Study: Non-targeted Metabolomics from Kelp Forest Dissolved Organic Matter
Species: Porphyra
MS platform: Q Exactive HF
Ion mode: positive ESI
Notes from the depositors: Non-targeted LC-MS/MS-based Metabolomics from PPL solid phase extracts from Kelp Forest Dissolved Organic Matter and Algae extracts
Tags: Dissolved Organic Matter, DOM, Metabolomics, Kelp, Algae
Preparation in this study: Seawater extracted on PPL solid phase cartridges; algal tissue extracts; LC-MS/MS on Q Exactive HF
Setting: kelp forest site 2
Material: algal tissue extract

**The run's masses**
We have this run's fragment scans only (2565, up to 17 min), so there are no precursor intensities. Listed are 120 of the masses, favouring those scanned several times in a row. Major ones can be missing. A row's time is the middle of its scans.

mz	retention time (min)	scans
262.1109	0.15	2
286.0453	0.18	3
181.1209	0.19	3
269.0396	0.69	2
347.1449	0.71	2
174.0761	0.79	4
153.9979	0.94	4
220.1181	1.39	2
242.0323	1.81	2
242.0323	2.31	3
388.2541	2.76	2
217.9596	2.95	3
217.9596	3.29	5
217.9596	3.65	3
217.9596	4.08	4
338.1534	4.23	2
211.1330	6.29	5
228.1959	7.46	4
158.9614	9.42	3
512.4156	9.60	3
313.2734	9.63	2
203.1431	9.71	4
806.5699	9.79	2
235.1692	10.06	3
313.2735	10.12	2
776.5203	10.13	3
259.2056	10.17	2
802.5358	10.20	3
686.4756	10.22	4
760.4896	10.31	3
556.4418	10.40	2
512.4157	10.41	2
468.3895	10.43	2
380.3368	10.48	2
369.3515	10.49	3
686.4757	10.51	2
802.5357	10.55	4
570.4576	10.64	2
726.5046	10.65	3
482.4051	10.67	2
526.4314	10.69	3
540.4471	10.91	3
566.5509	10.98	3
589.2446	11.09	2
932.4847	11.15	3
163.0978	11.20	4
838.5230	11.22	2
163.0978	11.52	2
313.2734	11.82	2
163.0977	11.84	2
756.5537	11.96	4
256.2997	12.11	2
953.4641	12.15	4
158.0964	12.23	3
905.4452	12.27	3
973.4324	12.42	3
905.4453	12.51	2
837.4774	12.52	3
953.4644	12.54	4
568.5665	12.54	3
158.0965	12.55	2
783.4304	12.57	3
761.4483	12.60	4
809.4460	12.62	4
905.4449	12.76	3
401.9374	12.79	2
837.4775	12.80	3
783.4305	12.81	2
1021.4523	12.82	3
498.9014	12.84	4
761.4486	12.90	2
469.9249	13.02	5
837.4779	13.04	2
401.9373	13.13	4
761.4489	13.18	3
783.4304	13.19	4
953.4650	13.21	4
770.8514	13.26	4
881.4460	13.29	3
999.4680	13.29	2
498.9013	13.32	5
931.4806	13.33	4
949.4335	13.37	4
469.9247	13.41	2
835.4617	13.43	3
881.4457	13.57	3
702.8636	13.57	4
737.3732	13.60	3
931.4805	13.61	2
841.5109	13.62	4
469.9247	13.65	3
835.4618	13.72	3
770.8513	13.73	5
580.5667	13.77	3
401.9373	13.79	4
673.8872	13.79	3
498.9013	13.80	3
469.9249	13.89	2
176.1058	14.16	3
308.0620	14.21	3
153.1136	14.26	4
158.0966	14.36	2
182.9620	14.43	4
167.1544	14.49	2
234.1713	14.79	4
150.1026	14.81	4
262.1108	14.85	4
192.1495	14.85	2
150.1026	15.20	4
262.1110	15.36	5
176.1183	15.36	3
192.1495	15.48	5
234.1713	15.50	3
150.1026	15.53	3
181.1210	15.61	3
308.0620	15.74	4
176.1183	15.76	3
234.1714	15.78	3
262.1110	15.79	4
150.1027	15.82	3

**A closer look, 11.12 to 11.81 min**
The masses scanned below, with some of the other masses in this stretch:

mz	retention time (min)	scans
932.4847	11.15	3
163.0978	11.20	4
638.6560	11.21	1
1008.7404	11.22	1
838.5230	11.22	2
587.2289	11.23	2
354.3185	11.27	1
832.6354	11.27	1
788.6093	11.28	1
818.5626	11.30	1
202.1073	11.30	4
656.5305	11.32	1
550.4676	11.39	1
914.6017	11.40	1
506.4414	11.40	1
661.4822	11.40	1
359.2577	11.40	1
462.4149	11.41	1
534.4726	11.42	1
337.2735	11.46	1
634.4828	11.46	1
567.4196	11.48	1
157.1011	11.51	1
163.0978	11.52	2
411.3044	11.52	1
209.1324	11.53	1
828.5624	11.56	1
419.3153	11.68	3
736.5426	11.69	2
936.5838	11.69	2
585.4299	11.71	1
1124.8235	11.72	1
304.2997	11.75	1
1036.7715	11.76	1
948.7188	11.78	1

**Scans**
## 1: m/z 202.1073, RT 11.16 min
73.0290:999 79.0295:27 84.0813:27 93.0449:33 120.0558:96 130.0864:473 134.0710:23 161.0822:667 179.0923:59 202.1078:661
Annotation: The ion is C9H16NO4+. Class: Carboxylic acids and derivatives. This scan alone may not settle the call.
Assigned peaks:
202.1078 C9H16NO4+ precursor
161.0822 C7H13O4+ (loss of C2H3N)
130.0864 C6H12NO2+ (loss of C3H4O2)
73.0290 C3H5O2+

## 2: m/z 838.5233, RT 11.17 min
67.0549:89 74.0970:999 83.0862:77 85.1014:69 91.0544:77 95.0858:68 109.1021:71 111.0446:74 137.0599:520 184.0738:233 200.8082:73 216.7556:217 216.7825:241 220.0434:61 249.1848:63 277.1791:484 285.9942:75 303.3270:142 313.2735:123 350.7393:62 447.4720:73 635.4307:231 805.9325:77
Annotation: Fragments with one fitting formula: 111.0446 C6H7O2+, 95.0858 C7H11+, 91.0544 C7H7+, 85.1014 C6H13+, 83.0862 C6H11+, 74.0970 C4H12N+, 67.0549 C5H7+. Formula: undetermined. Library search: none.

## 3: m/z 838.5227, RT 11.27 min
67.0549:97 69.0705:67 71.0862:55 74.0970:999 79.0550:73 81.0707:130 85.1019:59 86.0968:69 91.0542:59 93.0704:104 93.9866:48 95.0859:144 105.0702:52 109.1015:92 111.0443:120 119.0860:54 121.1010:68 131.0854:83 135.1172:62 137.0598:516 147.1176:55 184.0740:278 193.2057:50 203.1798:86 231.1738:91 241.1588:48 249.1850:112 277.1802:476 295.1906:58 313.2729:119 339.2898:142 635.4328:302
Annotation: Fragments with one fitting formula: 147.1176 C11H15+, 135.1172 C10H15+, 131.0854 C10H11+, 119.0860 C9H11+, 111.0443 C6H7O2+, 109.1015 C8H13+, 105.0702 C8H9+, 95.0859 C7H11+, 93.0704 C7H9+, 91.0542 C7H7+, 86.0968 C5H12N+, 85.1019 C6H13+, 81.0707 C6H9+, 79.0550 C6H7+, 74.0970 C4H12N+, 71.0862 C5H11+, 69.0705 C5H9+, 67.0549 C5H7+. Formula: undetermined. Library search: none.

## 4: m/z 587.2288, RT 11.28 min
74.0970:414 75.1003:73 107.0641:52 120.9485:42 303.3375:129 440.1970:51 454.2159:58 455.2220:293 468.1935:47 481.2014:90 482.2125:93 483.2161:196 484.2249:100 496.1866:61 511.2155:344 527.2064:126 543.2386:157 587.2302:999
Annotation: Best ion formula, uncertain: C35H31N4O5+. This scan alone may not settle the call.

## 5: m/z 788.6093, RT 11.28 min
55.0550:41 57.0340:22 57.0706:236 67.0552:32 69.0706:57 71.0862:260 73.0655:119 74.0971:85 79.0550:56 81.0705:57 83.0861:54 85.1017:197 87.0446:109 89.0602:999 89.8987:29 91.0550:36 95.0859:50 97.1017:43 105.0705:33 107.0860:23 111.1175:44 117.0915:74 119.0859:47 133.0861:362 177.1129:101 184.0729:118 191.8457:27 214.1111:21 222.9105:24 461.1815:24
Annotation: C40H86NO13+; most likely C40H82O13 as [M+NH4]+. No structure assigned. Class: Organooxygen compounds.
Assigned peaks:
177.1129 C8H17O4+
133.0861 C6H13O3+
119.0859 C9H11+
117.0915 C6H13O2+
111.1175 C8H15+
97.1017 C7H13+
95.0859 C7H11+
89.0602 C4H9O2+
87.0446 C4H7O2+
85.1017 C6H13+
83.0861 C6H11+
81.0705 C6H9+
79.0550 C6H7+
73.0655 C4H9O+
71.0862 C5H11+
69.0706 C5H9+
57.0706 C4H9+
55.0550 C4H7+

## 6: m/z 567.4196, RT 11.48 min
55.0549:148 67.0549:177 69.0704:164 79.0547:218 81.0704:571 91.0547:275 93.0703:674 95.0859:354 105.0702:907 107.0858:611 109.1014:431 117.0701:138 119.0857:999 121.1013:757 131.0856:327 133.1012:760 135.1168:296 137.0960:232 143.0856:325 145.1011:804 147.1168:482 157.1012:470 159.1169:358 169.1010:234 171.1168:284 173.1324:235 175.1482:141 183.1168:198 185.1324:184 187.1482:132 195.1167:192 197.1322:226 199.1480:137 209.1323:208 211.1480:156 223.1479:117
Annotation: The ion is C40H55O2+. Class: Prenol lipids.
Assigned peaks:
223.1479 C17H19+
211.1480 C16H19+
209.1323 C16H17+
199.1480 C15H19+
197.1322 C15H17+
195.1167 C15H15+
187.1482 C14H19+
185.1324 C14H17+
183.1168 C14H15+
175.1482 C13H19+
173.1324 C13H17+
171.1168 C13H15+
169.1010 C13H13+
159.1169 C12H15+
157.1012 C12H13+
147.1168 C11H15+
145.1011 C11H13+
143.0856 C11H11+
137.0960 C9H13O+
135.1168 C10H15+
133.1012 C10H13+
131.0856 C10H11+
121.1013 C9H13+
119.0857 C9H11+
117.0701 C9H9+
109.1014 C8H13+
107.0858 C8H11+
105.0702 C8H9+
95.0859 C7H11+
93.0703 C7H9+
91.0547 C7H7+
81.0704 C6H9+
79.0547 C6H7+
69.0704 C5H9+
67.0549 C5H7+
55.0549 C4H7+

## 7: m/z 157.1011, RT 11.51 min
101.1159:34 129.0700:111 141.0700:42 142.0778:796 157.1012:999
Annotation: The ion is C12H13+.
Assigned peaks:
157.1012 C12H13+ precursor
142.0778 C11H10+•
141.0700 C11H9+ (loss of CH4)
129.0700 C10H9+ (loss of C2H4)

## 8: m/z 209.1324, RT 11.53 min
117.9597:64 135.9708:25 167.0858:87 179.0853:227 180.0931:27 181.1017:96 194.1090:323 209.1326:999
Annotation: The ion is C16H17+.
Assigned peaks:
209.1326 C16H17+ precursor
194.1090 C15H14+•
181.1017 C14H13+ (loss of C2H4)
179.0853 C14H11+ (loss of C2H6)
167.0858 C13H11+ (loss of C3H6)

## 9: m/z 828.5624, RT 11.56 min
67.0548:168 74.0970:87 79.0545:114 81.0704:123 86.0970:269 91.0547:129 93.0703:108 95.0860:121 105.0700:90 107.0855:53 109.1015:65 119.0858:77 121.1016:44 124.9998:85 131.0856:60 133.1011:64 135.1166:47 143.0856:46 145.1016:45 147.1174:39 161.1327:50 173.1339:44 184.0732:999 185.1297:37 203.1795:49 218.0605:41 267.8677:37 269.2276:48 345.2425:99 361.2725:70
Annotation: Fragments with one fitting formula: 161.1327 C12H17+, 131.0856 C10H11+, 119.0858 C9H11+, 109.1015 C8H13+, 107.0855 C8H11+, 105.0700 C8H9+, 95.0860 C7H11+, 93.0703 C7H9+, 91.0547 C7H7+, 86.0970 C5H12N+, 81.0704 C6H9+, 79.0545 C6H7+, 74.0970 C4H12N+, 67.0548 C5H7+. Formula: undetermined. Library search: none.

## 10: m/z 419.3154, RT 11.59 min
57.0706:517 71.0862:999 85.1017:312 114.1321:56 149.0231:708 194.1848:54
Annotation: C26H43O4+; most likely C26H42O4 as [M+H]+. No structure assigned. Class: Benzene and substituted derivatives.
Assigned peaks:
149.0231 C8H5O3+
85.1017 C6H13+
71.0862 C5H11+
57.0706 C4H9+

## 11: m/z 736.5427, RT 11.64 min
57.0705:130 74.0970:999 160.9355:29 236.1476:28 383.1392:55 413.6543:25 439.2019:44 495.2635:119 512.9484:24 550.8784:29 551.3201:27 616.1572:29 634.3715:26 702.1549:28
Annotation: Fragments with one fitting formula: 74.0970 C4H12N+, 57.0705 C4H9+. Formula: undetermined. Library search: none.

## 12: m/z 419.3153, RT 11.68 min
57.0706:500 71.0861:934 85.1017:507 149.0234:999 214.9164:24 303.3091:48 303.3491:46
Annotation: C26H43O4+; most likely C26H42O4 as [M+H]+. No structure assigned. Class: Benzene and substituted derivatives.
Assigned peaks:
149.0234 C8H5O3+
85.1017 C6H13+
71.0861 C5H11+
57.0706 C4H9+

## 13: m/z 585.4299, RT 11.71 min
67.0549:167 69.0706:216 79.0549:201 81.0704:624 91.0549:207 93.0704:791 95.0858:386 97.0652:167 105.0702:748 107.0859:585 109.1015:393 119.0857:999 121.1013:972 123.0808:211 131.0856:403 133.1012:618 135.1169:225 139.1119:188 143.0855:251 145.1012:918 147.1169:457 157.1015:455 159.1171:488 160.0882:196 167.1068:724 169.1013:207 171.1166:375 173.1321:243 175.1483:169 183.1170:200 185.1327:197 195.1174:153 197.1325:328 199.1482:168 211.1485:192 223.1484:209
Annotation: C40H56O3, [M+H]+: Antheraxanthin or an isomer (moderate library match). CC(C=CC=C(C)C=CC1=C(C)CC(O)CC1(C)C)=CC=CC=C(C)C=CC=C(C)C=CC12OC1(C)CC(O)CC2(C)C.
Assigned peaks:
223.1484 C17H19+
211.1485 C16H19+
199.1482 C15H19+
197.1325 C15H17+
195.1174 C15H15+
185.1327 C14H17+
183.1170 C14H15+
175.1483 C13H19+
173.1321 C13H17+
171.1166 C13H15+
169.1013 C13H13+
159.1171 C12H15+
157.1015 C12H13+
147.1169 C11H15+
145.1012 C11H13+
143.0855 C11H11+
135.1169 C10H15+
133.1012 C10H13+
131.0856 C10H11+
123.0808 C8H11O+
121.1013 C9H13+
119.0857 C9H11+
109.1015 C8H13+
107.0859 C8H11+
105.0702 C8H9+
95.0858 C7H11+
93.0704 C7H9+

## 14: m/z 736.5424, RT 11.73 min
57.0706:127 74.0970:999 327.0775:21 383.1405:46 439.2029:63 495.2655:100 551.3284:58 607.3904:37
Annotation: Fragments with one fitting formula: 74.0970 C4H12N+, 57.0706 C4H9+. Formula: undetermined. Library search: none.

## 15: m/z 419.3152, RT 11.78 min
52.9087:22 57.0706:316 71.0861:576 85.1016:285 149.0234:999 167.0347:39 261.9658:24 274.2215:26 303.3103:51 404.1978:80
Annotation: C26H43O4+; most likely C26H42O4 as [M+H]+. No structure assigned. Class: Benzene and substituted derivatives.
Assigned peaks:
149.0234 C8H5O3+
85.1016 C6H13+
71.0861 C5H11+
57.0706 C4H9+

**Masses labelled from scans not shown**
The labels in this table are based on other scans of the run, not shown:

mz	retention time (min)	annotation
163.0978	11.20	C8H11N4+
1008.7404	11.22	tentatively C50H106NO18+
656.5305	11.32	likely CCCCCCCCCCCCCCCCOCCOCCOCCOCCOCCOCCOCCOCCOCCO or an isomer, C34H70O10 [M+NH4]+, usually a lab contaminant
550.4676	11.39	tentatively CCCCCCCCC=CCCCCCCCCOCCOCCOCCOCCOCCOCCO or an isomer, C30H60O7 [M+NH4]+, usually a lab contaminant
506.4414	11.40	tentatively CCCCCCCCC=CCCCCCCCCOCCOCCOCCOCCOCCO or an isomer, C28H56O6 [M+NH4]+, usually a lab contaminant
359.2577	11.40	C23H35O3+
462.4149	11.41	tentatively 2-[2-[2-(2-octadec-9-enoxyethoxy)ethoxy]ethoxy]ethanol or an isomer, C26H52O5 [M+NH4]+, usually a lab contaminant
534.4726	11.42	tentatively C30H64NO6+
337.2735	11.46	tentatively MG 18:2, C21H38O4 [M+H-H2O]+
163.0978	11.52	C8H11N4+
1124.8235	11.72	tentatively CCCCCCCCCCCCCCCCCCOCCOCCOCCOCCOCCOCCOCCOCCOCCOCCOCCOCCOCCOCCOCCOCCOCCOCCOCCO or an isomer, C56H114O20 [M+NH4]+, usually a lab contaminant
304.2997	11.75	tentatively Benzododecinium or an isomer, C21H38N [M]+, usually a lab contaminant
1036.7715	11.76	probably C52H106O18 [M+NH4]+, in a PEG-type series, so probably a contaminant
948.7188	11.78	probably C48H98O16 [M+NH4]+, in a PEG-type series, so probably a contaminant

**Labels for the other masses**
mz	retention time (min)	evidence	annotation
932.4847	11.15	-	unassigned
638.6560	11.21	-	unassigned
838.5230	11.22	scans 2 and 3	unassigned
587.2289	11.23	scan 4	tentatively C35H31N4O5+
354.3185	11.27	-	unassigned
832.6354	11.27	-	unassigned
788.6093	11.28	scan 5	probably C40H82O13 [M+NH4]+
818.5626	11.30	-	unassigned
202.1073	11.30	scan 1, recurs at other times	probably C9H16NO4+ (perhaps background, or a peak's tail)
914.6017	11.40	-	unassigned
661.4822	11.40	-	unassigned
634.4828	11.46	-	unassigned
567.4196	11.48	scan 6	C40H55O2+
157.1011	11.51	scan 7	C12H13+
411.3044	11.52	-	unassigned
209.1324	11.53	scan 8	C16H17+
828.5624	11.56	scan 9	unassigned
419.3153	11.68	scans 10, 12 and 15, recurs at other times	probably C26H42O4 [M+H]+ (perhaps background, or a peak's tail)
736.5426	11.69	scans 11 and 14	unassigned
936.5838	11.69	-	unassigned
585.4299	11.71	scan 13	tentatively Antheraxanthin or an isomer, C40H56O3 [M+H]+